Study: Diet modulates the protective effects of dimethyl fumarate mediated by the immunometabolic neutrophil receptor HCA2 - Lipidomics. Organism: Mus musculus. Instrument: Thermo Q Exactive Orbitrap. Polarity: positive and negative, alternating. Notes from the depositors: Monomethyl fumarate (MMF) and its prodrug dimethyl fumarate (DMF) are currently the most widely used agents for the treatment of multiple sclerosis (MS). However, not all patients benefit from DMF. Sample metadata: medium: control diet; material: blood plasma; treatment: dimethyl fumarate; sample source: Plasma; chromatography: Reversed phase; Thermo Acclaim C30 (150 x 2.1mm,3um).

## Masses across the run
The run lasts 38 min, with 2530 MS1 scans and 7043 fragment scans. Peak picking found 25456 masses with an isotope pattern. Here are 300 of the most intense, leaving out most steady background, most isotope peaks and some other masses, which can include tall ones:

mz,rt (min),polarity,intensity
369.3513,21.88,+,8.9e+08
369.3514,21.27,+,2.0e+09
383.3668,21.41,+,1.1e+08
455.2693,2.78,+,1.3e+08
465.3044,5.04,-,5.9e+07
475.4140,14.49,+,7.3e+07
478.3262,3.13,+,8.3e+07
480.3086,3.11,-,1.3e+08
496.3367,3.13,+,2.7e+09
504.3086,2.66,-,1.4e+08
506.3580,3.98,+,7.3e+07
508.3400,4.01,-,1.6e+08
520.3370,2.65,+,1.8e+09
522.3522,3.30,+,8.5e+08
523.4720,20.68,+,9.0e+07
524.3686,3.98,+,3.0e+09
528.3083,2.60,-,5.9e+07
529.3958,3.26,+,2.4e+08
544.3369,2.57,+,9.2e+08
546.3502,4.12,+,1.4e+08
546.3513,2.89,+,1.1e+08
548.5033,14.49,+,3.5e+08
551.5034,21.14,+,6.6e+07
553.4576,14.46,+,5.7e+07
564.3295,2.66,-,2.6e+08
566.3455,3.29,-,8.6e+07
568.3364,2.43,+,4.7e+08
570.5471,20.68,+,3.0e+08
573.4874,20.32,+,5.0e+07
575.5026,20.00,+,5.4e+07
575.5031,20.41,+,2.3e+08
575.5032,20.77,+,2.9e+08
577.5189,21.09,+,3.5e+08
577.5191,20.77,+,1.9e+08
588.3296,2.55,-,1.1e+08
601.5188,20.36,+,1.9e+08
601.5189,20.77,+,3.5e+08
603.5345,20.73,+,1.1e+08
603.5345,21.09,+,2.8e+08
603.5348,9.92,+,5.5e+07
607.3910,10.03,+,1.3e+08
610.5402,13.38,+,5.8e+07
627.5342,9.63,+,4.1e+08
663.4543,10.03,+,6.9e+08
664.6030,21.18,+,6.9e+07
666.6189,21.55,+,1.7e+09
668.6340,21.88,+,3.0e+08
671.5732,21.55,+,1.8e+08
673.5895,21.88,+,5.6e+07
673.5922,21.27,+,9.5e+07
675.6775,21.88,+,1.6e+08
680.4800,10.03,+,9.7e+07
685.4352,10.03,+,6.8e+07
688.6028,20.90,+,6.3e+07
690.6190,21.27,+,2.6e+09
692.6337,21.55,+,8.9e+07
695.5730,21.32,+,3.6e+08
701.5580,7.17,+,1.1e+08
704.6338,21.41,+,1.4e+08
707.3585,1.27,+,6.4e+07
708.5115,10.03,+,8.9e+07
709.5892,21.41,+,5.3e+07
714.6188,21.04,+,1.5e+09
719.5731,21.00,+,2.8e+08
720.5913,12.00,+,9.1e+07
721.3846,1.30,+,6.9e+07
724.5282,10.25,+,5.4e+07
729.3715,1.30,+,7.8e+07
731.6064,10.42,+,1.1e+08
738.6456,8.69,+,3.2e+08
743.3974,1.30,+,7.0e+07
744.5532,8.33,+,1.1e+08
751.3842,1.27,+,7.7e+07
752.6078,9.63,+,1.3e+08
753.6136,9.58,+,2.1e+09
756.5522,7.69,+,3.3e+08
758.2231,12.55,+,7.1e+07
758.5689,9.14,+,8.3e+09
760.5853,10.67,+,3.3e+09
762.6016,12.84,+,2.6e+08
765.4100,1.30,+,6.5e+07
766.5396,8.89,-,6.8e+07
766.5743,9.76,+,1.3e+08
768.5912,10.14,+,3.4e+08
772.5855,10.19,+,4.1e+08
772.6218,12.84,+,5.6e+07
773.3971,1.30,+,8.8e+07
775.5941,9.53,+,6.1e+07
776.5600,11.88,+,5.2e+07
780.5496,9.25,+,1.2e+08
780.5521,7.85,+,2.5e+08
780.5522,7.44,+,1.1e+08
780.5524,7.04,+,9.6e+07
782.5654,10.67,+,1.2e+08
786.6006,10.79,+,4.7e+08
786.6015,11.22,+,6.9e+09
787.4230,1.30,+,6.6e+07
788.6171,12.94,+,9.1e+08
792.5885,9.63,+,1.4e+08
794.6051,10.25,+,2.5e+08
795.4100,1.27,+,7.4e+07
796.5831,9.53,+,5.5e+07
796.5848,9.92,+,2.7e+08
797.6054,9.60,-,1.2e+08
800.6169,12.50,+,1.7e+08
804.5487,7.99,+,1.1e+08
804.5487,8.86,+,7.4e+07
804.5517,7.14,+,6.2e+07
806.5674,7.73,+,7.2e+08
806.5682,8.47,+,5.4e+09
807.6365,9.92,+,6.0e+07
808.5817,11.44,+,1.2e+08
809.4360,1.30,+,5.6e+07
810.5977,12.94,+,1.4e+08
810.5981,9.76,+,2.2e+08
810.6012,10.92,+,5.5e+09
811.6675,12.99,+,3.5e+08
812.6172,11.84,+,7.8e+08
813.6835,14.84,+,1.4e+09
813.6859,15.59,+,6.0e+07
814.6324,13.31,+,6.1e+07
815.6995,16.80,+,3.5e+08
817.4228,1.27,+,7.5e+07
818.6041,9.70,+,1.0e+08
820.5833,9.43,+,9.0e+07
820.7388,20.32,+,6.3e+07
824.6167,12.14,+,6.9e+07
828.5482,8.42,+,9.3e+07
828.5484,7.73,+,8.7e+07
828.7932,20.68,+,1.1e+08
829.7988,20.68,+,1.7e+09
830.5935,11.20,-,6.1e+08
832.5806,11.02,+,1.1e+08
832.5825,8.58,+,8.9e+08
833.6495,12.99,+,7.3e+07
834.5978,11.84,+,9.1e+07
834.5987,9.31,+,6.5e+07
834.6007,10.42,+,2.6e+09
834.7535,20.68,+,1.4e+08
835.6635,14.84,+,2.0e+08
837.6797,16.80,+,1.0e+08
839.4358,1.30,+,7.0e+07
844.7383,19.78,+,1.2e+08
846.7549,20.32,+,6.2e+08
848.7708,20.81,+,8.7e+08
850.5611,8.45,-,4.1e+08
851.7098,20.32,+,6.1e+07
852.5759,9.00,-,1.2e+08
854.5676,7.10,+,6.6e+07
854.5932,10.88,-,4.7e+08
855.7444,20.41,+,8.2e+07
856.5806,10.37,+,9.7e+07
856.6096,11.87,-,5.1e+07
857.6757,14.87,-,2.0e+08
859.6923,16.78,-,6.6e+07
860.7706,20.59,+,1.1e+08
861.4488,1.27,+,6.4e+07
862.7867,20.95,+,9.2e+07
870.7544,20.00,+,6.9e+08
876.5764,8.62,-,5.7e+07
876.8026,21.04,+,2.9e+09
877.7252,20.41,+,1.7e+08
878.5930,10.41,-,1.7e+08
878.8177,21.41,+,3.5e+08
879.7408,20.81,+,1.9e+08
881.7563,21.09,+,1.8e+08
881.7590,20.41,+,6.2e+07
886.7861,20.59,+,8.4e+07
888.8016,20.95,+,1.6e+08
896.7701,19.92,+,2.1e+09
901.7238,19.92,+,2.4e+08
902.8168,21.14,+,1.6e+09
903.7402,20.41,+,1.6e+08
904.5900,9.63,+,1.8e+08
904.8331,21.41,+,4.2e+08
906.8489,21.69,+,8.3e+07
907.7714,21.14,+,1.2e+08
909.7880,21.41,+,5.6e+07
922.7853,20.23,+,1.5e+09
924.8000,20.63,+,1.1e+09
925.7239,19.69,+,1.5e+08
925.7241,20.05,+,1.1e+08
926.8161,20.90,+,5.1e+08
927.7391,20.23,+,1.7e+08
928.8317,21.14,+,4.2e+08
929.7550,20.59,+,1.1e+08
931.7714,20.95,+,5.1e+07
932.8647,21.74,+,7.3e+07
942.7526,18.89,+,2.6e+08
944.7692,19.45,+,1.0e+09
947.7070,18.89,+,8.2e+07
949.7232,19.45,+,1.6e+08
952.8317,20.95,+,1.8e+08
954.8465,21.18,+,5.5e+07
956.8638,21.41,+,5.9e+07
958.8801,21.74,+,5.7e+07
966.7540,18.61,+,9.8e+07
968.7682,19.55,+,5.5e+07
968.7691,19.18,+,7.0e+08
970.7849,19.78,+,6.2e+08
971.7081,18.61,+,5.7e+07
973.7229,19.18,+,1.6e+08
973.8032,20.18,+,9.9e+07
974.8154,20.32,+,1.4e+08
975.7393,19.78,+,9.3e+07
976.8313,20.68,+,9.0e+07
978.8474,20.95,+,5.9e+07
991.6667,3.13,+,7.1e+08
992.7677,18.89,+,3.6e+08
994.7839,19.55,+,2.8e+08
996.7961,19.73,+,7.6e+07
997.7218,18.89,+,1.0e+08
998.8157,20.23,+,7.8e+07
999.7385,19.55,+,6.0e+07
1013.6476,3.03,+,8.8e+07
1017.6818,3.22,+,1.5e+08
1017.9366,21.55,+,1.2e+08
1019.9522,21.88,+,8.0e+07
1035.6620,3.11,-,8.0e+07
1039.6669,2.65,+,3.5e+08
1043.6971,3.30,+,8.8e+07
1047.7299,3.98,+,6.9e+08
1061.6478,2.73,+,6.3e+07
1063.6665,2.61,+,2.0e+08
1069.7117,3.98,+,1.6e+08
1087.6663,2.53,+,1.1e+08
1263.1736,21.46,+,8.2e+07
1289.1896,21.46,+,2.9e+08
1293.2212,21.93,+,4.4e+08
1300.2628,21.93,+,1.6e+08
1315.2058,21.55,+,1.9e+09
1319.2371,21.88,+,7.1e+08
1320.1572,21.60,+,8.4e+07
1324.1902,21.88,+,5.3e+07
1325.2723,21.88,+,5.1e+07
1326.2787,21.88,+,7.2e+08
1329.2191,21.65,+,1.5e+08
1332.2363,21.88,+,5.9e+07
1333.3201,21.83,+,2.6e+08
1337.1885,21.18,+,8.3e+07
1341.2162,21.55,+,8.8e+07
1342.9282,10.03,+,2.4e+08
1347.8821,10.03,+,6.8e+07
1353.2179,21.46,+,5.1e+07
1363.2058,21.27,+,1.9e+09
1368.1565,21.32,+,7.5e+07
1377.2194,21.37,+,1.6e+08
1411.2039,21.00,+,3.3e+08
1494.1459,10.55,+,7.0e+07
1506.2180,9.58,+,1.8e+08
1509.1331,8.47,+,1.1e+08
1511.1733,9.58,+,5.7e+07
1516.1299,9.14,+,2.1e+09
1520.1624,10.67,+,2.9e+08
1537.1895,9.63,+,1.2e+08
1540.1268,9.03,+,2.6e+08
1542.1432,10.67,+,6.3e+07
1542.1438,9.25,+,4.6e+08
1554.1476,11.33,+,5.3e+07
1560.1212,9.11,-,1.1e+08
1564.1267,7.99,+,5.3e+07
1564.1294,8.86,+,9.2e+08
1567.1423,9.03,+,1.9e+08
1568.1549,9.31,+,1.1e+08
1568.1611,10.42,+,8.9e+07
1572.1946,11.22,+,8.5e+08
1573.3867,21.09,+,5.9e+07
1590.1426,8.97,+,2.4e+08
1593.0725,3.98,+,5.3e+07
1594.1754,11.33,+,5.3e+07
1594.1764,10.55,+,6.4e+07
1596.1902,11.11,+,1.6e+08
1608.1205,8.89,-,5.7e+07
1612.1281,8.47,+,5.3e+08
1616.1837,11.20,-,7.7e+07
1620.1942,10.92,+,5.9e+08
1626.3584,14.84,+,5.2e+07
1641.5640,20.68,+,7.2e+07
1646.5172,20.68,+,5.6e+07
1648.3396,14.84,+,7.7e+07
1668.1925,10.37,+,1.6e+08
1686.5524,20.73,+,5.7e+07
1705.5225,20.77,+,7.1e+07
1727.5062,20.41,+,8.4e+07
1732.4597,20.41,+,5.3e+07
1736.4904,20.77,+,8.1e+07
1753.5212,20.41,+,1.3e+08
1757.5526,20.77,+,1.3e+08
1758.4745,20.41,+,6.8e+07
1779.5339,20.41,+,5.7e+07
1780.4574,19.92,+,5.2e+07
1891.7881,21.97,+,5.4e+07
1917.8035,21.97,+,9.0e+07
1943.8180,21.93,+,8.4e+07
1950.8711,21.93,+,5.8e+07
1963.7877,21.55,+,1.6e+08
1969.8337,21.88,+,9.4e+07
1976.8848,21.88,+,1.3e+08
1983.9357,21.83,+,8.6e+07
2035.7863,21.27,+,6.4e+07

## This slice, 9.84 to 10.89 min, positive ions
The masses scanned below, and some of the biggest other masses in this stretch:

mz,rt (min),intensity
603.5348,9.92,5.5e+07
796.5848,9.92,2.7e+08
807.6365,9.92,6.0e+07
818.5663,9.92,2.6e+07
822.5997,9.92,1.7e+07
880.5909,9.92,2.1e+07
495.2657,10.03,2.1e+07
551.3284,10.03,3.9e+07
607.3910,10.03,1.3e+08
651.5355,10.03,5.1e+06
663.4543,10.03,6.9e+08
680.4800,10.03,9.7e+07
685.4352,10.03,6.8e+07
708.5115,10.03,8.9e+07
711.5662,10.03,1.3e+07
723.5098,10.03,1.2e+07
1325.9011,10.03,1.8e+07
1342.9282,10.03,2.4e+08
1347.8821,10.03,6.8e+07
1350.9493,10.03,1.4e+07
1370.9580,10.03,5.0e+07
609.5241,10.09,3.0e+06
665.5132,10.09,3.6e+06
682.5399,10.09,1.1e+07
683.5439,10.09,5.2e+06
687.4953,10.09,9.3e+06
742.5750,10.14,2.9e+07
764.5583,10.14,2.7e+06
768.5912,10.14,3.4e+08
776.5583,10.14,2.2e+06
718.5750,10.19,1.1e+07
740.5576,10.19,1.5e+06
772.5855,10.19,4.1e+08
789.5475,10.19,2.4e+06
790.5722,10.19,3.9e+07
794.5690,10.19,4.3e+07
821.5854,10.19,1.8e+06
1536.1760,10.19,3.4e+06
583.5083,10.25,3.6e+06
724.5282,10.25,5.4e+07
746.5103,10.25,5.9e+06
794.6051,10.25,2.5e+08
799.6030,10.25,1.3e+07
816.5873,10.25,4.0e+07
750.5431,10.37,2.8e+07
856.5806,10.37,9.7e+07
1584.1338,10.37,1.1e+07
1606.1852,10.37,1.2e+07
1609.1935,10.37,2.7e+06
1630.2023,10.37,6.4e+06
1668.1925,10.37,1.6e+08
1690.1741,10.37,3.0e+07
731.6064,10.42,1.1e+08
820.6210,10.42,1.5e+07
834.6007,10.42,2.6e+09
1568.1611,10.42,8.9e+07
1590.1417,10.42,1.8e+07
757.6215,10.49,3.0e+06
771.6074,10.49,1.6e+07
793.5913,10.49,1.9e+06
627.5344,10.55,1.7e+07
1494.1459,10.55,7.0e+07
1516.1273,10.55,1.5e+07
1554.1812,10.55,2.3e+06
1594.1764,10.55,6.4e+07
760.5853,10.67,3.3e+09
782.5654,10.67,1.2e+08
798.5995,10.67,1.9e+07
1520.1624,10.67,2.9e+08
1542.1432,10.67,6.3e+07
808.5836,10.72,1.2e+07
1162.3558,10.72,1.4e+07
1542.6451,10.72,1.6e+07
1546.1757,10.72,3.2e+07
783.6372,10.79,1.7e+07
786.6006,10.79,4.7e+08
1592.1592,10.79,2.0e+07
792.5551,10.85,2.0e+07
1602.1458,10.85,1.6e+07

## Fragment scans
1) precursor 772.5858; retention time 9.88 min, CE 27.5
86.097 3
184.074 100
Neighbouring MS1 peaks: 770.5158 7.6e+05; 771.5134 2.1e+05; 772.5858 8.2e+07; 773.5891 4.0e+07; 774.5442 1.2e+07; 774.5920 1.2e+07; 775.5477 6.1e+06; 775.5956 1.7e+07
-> C43H83NO8P+; most likely C43H82NO8P as [M+H]+. No structure assigned. Class: Glycerophospholipids.
Peaks: 184.074 = C5H15NO4P+

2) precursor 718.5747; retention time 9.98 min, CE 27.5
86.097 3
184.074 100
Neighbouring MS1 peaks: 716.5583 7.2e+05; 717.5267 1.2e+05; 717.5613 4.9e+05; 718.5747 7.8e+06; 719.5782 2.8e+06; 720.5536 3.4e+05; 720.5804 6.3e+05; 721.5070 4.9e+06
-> Likely the lipid PC O-32:1 (C40H80NO7P, [M+H]+).
Peaks: 184.074 = C5H15NO4P+

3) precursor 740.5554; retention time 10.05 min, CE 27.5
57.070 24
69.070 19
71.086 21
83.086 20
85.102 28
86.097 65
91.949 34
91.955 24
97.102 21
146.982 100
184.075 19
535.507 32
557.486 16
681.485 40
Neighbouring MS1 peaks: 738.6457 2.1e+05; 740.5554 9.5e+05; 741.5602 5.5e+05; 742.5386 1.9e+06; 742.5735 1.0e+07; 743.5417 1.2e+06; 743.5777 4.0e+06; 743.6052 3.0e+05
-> Appears at about the same time as scan 2, and the two masses fit one molecule, C40H80NO7P, as [M+H]+ there and [M+Na]+ here. So this ion is probably C40H80NNaO7P+.
Peaks: 57.070 = C4H9+; 69.070 = C5H9+; 71.086 = C5H11+; 83.086 = C6H11+; 85.102 = C6H13+; 86.097 = C5H12N+; 97.102 = C7H13+; 146.982 = C2H5NaO4P+; 681.485 = C37H71NaO7P+

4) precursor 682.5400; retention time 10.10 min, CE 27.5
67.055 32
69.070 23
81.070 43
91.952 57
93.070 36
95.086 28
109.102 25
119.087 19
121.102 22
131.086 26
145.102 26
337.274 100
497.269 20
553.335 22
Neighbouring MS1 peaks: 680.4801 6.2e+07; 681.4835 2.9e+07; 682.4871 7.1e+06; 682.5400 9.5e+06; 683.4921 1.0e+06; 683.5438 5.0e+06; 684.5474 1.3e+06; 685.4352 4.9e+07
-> Tentative composition C43H72NO5+.
Peaks: 67.055 = C5H7+; 69.070 = C5H9+; 81.070 = C6H9+; 93.070 = C7H9+; 95.086 = C7H11+; 109.102 = C8H13+; 119.087 = C9H11+; 121.102 = C9H13+; 131.086 = C10H11+; 145.102 = C11H13+; 337.274 = C21H37O3+

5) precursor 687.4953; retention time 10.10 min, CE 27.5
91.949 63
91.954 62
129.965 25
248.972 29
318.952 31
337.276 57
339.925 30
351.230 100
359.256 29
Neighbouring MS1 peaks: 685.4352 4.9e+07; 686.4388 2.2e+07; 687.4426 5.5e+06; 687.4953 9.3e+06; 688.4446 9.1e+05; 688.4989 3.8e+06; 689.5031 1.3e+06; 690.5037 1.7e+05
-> Tentative composition C43H68NaO5+. Another ion of the same compound would help confirm this.

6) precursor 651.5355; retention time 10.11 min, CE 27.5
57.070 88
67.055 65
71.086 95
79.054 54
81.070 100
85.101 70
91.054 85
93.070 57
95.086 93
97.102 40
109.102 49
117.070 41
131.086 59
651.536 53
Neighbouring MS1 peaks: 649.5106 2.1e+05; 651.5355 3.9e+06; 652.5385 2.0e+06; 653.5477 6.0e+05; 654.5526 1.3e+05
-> Tentative composition C43H71O4+.
Peaks: 57.070 = C4H9+; 67.055 = C5H7+; 71.086 = C5H11+; 79.054 = C6H7+; 81.070 = C6H9+; 85.101 = C6H13+; 91.054 = C7H7+; 93.070 = C7H9+; 95.086 = C7H11+; 97.102 = C7H13+; 109.102 = C8H13+; 117.070 = C9H9+; 131.086 = C10H11+; 651.536 = precursor

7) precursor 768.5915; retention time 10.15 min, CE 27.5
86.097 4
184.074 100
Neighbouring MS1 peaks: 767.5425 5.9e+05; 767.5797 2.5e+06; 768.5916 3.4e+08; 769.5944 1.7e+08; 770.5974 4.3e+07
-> ether phosphatidylcholine; PC O-36:4; C44H82NO7P; [M+H]+.
Peaks: 184.074 = C5H15NO4P+

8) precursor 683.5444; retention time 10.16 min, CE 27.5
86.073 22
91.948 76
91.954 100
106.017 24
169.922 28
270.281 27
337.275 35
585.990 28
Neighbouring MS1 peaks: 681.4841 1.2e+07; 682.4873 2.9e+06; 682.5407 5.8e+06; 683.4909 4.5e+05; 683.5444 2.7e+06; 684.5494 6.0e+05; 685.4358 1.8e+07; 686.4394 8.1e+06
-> Tentative composition C43H72NO5+. The selected precursor is its M+1 isotope peak.

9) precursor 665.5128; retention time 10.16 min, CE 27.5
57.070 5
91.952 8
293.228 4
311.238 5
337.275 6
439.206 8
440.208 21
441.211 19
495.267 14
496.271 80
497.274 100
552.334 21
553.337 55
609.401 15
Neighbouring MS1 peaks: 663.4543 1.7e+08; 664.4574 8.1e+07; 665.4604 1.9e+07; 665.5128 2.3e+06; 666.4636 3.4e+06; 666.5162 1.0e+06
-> Appears at about the same time as scan 5, and together they fit one molecule, C43H68O5, as [M+Na]+ there and [M+H]+ here. The ion is then C43H69O5+.

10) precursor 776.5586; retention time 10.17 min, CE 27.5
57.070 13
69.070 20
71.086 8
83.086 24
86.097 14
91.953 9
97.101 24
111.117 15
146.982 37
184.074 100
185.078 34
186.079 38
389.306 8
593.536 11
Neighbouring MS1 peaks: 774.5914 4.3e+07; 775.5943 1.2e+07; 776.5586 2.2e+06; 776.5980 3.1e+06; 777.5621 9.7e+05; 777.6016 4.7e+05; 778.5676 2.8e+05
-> Tentative composition C45H79NO7P+. The spectrum may be mixed.
Peaks: 57.070 = C4H9+; 69.070 = C5H9+; 71.086 = C5H11+; 83.086 = C6H11+; 86.097 = C5H12N+; 97.101 = C7H13+; 111.117 = C8H15+; 184.074 = C5H15NO4P+; 389.306 = C25H41O3+

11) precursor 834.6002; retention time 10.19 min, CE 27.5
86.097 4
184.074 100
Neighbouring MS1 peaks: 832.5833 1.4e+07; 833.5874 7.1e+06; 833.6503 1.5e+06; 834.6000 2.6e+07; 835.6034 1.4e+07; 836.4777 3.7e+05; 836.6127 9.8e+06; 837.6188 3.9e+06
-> Fragments are those of a phosphatidylcholine. Mass fits PC 40:6, C48H84NO8P, as [M+H]+.
Peaks: 86.097 = C5H12N+; 184.074 = C5H15NO4P+

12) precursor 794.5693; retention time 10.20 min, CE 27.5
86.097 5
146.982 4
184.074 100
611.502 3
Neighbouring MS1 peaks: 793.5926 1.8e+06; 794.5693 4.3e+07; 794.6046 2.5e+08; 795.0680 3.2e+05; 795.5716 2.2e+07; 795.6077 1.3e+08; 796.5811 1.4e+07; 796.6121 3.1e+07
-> This mass peaks at the same time as that of scan 1, and together they fit one molecule, C43H82NO8P, as [M+H]+ there and [M+Na]+ here. Going by this scan only: C45H81NO8P+; most likely C45H80NO8P as [M+H]+. No structure assigned. Class: Glycerophospholipids. This scan alone may not settle the call. The spectrum may be mixed.
Peaks: 86.097 = C5H12N+; 184.074 = C5H15NO4P+

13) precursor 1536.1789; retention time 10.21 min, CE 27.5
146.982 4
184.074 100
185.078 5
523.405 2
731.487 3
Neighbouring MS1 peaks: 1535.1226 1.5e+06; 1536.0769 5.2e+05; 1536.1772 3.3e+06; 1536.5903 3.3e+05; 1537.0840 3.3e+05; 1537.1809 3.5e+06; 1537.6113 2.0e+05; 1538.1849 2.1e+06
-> Elutes with scan 7, and together they fit one molecule, C44H82NO7P, as [M+H]+ there and [2M+H]+ here. Likely the lipid PC O-36:4 (C44H82NO7P, [2M+H]+). Another ion of the same compound would help confirm this.
Peaks: 184.074 = C5H15NO4P+

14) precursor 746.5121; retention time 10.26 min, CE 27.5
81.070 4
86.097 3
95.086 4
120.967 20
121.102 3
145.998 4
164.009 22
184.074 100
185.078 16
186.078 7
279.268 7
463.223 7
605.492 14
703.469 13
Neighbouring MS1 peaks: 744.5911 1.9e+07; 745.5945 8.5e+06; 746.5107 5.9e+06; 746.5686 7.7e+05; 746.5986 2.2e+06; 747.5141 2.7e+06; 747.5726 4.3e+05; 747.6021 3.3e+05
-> Tentative composition C41H74NNaO7P+. Class: Glycerophospholipids.
Peaks: 95.086 = C7H11+; 145.998 = C2H6NNaO3P+; 164.009 = C2H8NNaO4P+; 463.223 = C23H37NaO6P+; 605.492 = C39H66NaO3+; 703.469 = C39H69NaO7P+

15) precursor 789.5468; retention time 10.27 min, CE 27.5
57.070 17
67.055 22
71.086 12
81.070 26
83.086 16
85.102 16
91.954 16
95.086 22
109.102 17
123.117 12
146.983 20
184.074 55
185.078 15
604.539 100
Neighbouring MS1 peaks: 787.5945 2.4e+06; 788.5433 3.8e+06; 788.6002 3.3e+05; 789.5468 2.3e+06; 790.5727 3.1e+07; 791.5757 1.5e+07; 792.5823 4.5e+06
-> Low-mass fragments fit 123.117 C9H15+, 109.102 C8H13+, 95.086 C7H11+, 85.102 C6H13+, 83.086 C6H11+, 81.070 C6H9+, 71.086 C5H11+, 67.055 C5H7+, 57.070 C4H9+.

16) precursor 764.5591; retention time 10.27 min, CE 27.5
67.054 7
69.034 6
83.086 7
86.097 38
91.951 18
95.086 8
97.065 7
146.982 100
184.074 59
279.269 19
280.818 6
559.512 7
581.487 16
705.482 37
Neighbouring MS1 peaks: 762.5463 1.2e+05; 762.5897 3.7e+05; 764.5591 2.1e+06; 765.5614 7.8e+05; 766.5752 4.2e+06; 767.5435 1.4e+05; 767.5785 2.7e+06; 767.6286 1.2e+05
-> C42H80NNaO7P+; most likely C42H80NO7P as [M+Na]+. No structure assigned.
Peaks: 67.054 = C5H7+; 69.034 = C4H5O+; 83.086 = C6H11+; 86.097 = C5H12N+; 95.086 = C7H11+; 97.065 = C6H9O+; 146.982 = C2H5NaO4P+; 279.269 = C19H35O+; 705.482 = C39H71NaO7P+

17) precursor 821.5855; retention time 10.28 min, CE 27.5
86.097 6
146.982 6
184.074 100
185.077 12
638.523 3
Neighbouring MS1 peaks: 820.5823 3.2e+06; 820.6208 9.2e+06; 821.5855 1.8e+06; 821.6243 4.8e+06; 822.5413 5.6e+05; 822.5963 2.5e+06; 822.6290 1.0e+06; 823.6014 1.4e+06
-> Tentative composition C47H83NO8P+. The spectrum may be mixed.

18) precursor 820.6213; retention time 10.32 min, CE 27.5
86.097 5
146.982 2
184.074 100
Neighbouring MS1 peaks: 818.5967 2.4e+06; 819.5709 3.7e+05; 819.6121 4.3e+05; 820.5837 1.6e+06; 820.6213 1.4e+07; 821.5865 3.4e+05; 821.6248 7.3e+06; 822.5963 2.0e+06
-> C48H87NO7P+; most likely C48H86NO7P as [M+H]+. No structure assigned.
Peaks: 86.097 = C5H12N+; 184.074 = C5H15NO4P+

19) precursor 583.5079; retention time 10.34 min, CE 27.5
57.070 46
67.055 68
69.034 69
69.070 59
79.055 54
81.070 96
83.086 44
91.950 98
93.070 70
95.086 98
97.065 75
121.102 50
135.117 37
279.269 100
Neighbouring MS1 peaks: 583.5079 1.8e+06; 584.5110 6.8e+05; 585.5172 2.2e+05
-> Low-mass fragments fit 135.117 C10H15+, 121.102 C9H13+, 95.086 C7H11+, 93.070 C7H9+, 83.086 C6H11+, 81.070 C6H9+, 79.055 C6H7+, 69.070 C5H9+, 67.055 C5H7+, 57.070 C4H9+.

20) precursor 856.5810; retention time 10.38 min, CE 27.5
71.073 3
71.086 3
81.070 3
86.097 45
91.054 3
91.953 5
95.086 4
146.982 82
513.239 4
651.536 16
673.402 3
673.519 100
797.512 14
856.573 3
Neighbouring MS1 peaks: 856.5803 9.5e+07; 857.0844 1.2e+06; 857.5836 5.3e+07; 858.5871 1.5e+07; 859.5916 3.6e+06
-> Elutes with scan 11, and the two masses fit one molecule, C48H84NO8P, as [M+H]+ there and [M+Na]+ here. So this ion is probably C48H84NNaO8P+.
Peaks: 86.097 = C5H12N+; 146.982 = C2H5NaO4P+; 513.239 = C27H39NaO6P+; 797.512 = C45H75NaO8P+

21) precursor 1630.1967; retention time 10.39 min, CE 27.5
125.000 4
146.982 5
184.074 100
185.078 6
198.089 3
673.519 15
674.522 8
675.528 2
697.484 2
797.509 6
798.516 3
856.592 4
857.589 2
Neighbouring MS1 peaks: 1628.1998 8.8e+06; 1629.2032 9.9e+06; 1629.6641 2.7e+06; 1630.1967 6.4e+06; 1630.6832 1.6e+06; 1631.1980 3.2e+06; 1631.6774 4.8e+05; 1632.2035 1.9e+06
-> Tentatively the lipid PC O-36:2;O2 (C44H86NO9P, [2M+Na]+). Another ion of the same compound would help confirm this.
Peaks: 146.982 = C2H5NaO4P+

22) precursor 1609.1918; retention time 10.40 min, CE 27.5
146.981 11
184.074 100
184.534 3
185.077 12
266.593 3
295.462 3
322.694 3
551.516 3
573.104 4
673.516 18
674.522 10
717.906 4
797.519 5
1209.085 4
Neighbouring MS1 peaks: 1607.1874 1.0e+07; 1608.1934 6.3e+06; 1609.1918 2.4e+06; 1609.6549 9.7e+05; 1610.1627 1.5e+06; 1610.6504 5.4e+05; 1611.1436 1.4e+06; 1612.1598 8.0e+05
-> Tentative composition C90H168N3O16P2+.
Peaks: 146.981 = C3HNO6+•; 184.074 = C5H15NO4P+

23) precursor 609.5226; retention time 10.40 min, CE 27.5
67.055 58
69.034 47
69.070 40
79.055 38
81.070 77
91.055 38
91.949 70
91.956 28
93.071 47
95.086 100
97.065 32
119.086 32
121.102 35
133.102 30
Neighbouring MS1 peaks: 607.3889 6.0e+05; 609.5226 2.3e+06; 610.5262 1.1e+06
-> Low-mass fragments fit 133.102 C10H13+, 121.102 C9H13+, 119.086 C9H11+, 95.086 C7H11+, 93.071 C7H9+, 91.055 C7H7+, 81.070 C6H9+, 79.055 C6H7+, 69.070 C5H9+, 67.055 C5H7+. Possible markers: 91.055 (benzyl or tropylium).

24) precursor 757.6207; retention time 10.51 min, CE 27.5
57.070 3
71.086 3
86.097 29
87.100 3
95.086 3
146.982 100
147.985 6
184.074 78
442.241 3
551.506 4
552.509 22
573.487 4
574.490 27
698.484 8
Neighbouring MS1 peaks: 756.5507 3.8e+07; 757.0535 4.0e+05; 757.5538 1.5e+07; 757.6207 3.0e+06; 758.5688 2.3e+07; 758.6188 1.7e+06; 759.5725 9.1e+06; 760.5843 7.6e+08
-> Ion formula C43H86N2O6P+; adduct and structure open. Class: Sphingolipids. The spectrum may be mixed.
Peaks: 86.097 = C5H12N+; 184.074 = C5H15NO4P+

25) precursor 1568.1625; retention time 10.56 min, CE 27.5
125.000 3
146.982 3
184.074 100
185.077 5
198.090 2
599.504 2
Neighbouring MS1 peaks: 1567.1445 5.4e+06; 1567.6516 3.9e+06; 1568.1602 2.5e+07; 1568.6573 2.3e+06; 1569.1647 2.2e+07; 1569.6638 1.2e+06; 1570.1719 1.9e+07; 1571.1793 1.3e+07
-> Likely the lipid PC 36:3 (C44H82NO8P, [2M+H]+). Another ion of the same compound would help confirm this.
Peaks: 184.074 = C5H15NO4P+

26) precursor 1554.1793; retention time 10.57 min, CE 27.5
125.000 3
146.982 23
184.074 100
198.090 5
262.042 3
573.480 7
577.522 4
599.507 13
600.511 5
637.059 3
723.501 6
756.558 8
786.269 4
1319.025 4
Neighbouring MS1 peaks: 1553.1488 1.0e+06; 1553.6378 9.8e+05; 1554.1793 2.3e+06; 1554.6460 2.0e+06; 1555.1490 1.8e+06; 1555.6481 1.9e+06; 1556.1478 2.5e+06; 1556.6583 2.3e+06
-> Tentative composition C83H165N4O17P2+. The selected precursor is its M+2 isotope peak.

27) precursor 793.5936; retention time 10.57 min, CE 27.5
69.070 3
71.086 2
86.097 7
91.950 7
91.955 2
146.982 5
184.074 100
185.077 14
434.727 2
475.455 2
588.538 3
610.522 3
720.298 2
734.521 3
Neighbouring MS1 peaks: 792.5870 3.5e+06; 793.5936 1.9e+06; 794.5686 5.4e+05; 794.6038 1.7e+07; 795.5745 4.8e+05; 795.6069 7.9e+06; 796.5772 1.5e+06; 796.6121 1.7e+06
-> Likely the lipid PC O-38:6 (C46H82NO7P, [M+H]+). The selected precursor is its M+1 isotope peak.

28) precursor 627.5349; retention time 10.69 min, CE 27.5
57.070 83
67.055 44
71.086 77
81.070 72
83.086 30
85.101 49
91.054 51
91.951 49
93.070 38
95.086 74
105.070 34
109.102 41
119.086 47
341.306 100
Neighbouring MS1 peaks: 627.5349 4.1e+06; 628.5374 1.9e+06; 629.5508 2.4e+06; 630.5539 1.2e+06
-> Tentative composition C41H71O4+.
Peaks: 57.070 = C4H9+; 67.055 = C5H7+; 71.086 = C5H11+; 81.070 = C6H9+; 83.086 = C6H11+; 85.101 = C6H13+; 91.054 = C7H7+; 93.070 = C7H9+; 95.086 = C7H11+; 105.070 = C8H9+; 109.102 = C8H13+; 119.086 = C9H11+; 341.306 = C21H41O3+

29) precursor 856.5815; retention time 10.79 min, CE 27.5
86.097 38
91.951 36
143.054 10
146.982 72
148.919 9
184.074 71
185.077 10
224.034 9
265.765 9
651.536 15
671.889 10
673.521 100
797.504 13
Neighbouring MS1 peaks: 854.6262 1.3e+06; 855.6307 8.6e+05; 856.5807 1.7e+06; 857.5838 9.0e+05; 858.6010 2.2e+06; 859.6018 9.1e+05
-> This mass peaks at the same time as that of scan 11, and together they fit one molecule, C48H84NO8P, as [M+H]+ there and [M+Na]+ here. Likely the lipid PC 40:6 (C48H84NO8P, [M+Na]+). Another ion of the same compound would help confirm this.
Peaks: 86.097 = C5H12N+; 146.982 = C2H5NaO4P+

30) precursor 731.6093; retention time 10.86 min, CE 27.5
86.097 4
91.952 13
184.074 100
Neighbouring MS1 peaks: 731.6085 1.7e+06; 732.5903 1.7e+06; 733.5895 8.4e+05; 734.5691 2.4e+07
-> sphingomyelin; SM 36:1;O2; C41H83N2O6P; [M+H]+.
Peaks: 86.097 = C5H12N+; 184.074 = C5H15NO4P+

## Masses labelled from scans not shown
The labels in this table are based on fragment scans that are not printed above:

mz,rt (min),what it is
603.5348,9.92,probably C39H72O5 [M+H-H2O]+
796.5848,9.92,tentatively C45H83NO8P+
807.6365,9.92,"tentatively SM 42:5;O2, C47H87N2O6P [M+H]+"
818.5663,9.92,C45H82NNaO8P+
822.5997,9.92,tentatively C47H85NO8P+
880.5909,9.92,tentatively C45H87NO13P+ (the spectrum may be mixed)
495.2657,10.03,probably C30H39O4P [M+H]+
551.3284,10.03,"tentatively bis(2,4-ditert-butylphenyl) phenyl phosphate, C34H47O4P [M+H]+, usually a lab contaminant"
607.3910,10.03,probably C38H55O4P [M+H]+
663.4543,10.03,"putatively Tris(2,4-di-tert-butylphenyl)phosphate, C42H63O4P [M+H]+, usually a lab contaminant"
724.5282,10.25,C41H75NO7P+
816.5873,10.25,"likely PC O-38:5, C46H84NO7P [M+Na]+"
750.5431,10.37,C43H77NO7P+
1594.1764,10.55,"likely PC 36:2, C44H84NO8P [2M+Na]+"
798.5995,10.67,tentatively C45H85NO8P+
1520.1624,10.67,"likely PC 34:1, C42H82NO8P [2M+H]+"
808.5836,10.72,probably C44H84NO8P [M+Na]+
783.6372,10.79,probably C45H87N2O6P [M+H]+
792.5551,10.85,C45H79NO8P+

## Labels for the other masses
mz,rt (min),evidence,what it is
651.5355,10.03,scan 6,tentatively C43H71O4+
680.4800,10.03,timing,"probably [M+NH4]+ of the molecule that gives 663.4543 (putatively Tris(2,4-di-tert-butylphenyl)phosphate), usually a lab contaminant"
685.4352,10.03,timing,"probably [M+Na]+ of the molecule that gives 663.4543 (putatively Tris(2,4-di-tert-butylphenyl)phosphate), usually a lab contaminant"
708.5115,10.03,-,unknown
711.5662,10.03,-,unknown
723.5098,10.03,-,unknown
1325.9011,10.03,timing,"probably [2M+H]+ of the molecule that gives 663.4543 (putatively Tris(2,4-di-tert-butylphenyl)phosphate), usually a lab contaminant"
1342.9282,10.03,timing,"probably [2M+NH4]+ of the molecule that gives 663.4543 (putatively Tris(2,4-di-tert-butylphenyl)phosphate), usually a lab contaminant"
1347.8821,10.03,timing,"probably [2M+Na]+ of the molecule that gives 663.4543 (putatively Tris(2,4-di-tert-butylphenyl)phosphate), usually a lab contaminant"
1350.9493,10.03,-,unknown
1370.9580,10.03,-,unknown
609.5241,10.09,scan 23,unknown
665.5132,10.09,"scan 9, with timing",probably [M+H]+ of the molecule that gives 687.4953 (tentatively C43H68O5)
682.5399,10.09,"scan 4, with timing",probably [M+NH4]+ of the molecule that gives 687.4953 (tentatively C43H68O5)
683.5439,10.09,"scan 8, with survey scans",probably an isotope peak of 682.5399
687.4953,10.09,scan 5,"tentatively C43H68NaO5+, which with 665.5132 and 682.5399 fits [M+Na]+ of C43H68O5"
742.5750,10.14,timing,probably [M+H]+ of the molecule that gives 764.5583 (C42H80NO7P)
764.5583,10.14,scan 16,probably C42H80NO7P [M+Na]+
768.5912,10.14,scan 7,"PC O-36:4, C44H82NO7P [M+H]+"
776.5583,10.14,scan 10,tentatively C45H79NO7P+ (the spectrum may be mixed)
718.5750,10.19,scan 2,"likely PC O-32:1, C40H80NO7P [M+H]+"
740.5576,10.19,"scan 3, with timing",probably [M+Na]+ of the molecule that gives 718.5750 (likely PC O-32:1)
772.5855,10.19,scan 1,probably C43H82NO8P [M+H]+
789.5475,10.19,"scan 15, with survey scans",probably an isotope peak of 788.5430
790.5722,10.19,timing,probably [M+Na]+ of the molecule that gives 768.5912 (PC O-36:4)
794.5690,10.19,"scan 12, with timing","probably C45H80NO8P [M+H]+ (the spectrum may be mixed), though it may just be [M+Na]+ of the molecule that gives 772.5855 (C43H82NO8P)"
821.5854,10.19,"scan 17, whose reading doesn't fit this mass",unknown
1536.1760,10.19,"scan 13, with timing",probably [2M+H]+ of the molecule that gives 768.5912 (PC O-36:4)
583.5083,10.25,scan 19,unknown
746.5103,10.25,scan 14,tentatively C41H74NNaO7P+
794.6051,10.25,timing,probably [M+H]+ of the molecule that gives 816.5873 (likely PC O-38:5)
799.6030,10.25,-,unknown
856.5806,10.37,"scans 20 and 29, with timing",probably [M+Na]+ of the molecule that gives 834.6007 (PC 40:6)
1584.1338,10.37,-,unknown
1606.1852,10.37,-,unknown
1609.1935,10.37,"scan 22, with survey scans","probably an isotope peak of 1606.1852, and not the ion that its scan alone suggests"
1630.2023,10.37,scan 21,"tentatively PC O-36:2;O2, C44H86NO9P [2M+Na]+"
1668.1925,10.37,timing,probably [2M+H]+ of the molecule that gives 834.6007 (PC 40:6)
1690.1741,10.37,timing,probably [2M+Na]+ of the molecule that gives 834.6007 (PC 40:6)
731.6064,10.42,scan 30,"SM 36:1;O2, C41H83N2O6P [M+H]+"
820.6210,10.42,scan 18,probably C48H86NO7P [M+H]+
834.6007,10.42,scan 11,"PC 40:6, C48H84NO8P [M+H]+"
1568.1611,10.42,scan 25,"likely PC 36:3, C44H82NO8P [2M+H]+"
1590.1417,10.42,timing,probably [2M+Na]+ of the molecule that gives 1568.1611 (likely PC 36:3)
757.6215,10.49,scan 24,C43H86N2O6P+ (the spectrum may be mixed)
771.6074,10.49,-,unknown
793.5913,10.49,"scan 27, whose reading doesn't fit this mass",unknown
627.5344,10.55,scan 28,tentatively C41H71O4+
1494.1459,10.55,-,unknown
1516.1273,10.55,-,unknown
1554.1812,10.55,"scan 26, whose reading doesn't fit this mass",unknown
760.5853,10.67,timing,probably [M+H]+ of the molecule that gives 1520.1624 (likely PC 34:1)
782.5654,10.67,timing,probably [M+Na]+ of the molecule that gives 1520.1624 (likely PC 34:1)
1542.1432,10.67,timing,probably [2M+Na]+ of the molecule that gives 1520.1624 (likely PC 34:1)
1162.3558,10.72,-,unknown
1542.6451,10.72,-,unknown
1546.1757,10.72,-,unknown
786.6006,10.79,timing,probably [M+H]+ of the molecule that gives 808.5836 (C44H84NO8P)
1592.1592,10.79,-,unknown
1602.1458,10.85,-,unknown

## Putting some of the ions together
- At 10.03 min, 6 masses probably come from one molecule, putatively Tris(2,4-di-tert-butylphenyl)phosphate (C42H63O4P), usually a lab contaminant: 663.4543 [M+H]+, 685.4352 [M+Na]+, 680.4800 [M+NH4]+, 1325.9011 [2M+H]+, 1347.8821 [2M+Na]+ and 1342.9282 [2M+NH4]+.
- At 10.09 min, 3 masses probably come from one molecule, C43H68O5: 687.4953 [M+Na]+, 665.5132 [M+H]+ and 682.5399 [M+NH4]+.
- At 10.14 min, 3 masses probably come from one molecule, PC O-36:4 (C44H82NO7P): 768.5912 [M+H]+, 790.5722 [M+Na]+ and 1536.1760 [2M+H]+.
- At 10.14 min, 2 masses probably come from one molecule, C42H80NO7P: 764.5583 [M+Na]+ and 742.5750 [M+H]+.
- At 10.19 min, 2 masses probably come from one molecule, likely PC O-32:1 (C40H80NO7P): 718.5750 [M+H]+ and 740.5576 [M+Na]+.
- At 10.25 min, 2 masses probably come from one molecule, likely PC O-38:5 (C46H84NO7P): 816.5873 [M+Na]+ and 794.6051 [M+H]+.
- At 10.42 min, 4 masses probably come from one molecule, PC 40:6 (C48H84NO8P): 834.6007 [M+H]+, 856.5806 [M+Na]+, 1668.1925 [2M+H]+ and 1690.1741 [2M+Na]+.
- At 10.42 min, 2 masses probably come from one molecule, likely PC 36:3 (C44H82NO8P): 1568.1611 [2M+H]+ and 1590.1417 [2M+Na]+.
- At 10.67 min, 4 masses probably come from one molecule, likely PC 34:1 (C42H82NO8P): 1520.1624 [2M+H]+, 760.5853 [M+H]+, 782.5654 [M+Na]+ and 1542.1432 [2M+Na]+.
- At 10.72 min, 2 masses probably come from one molecule, C44H84NO8P: 808.5836 [M+Na]+ and 786.6006 [M+H]+.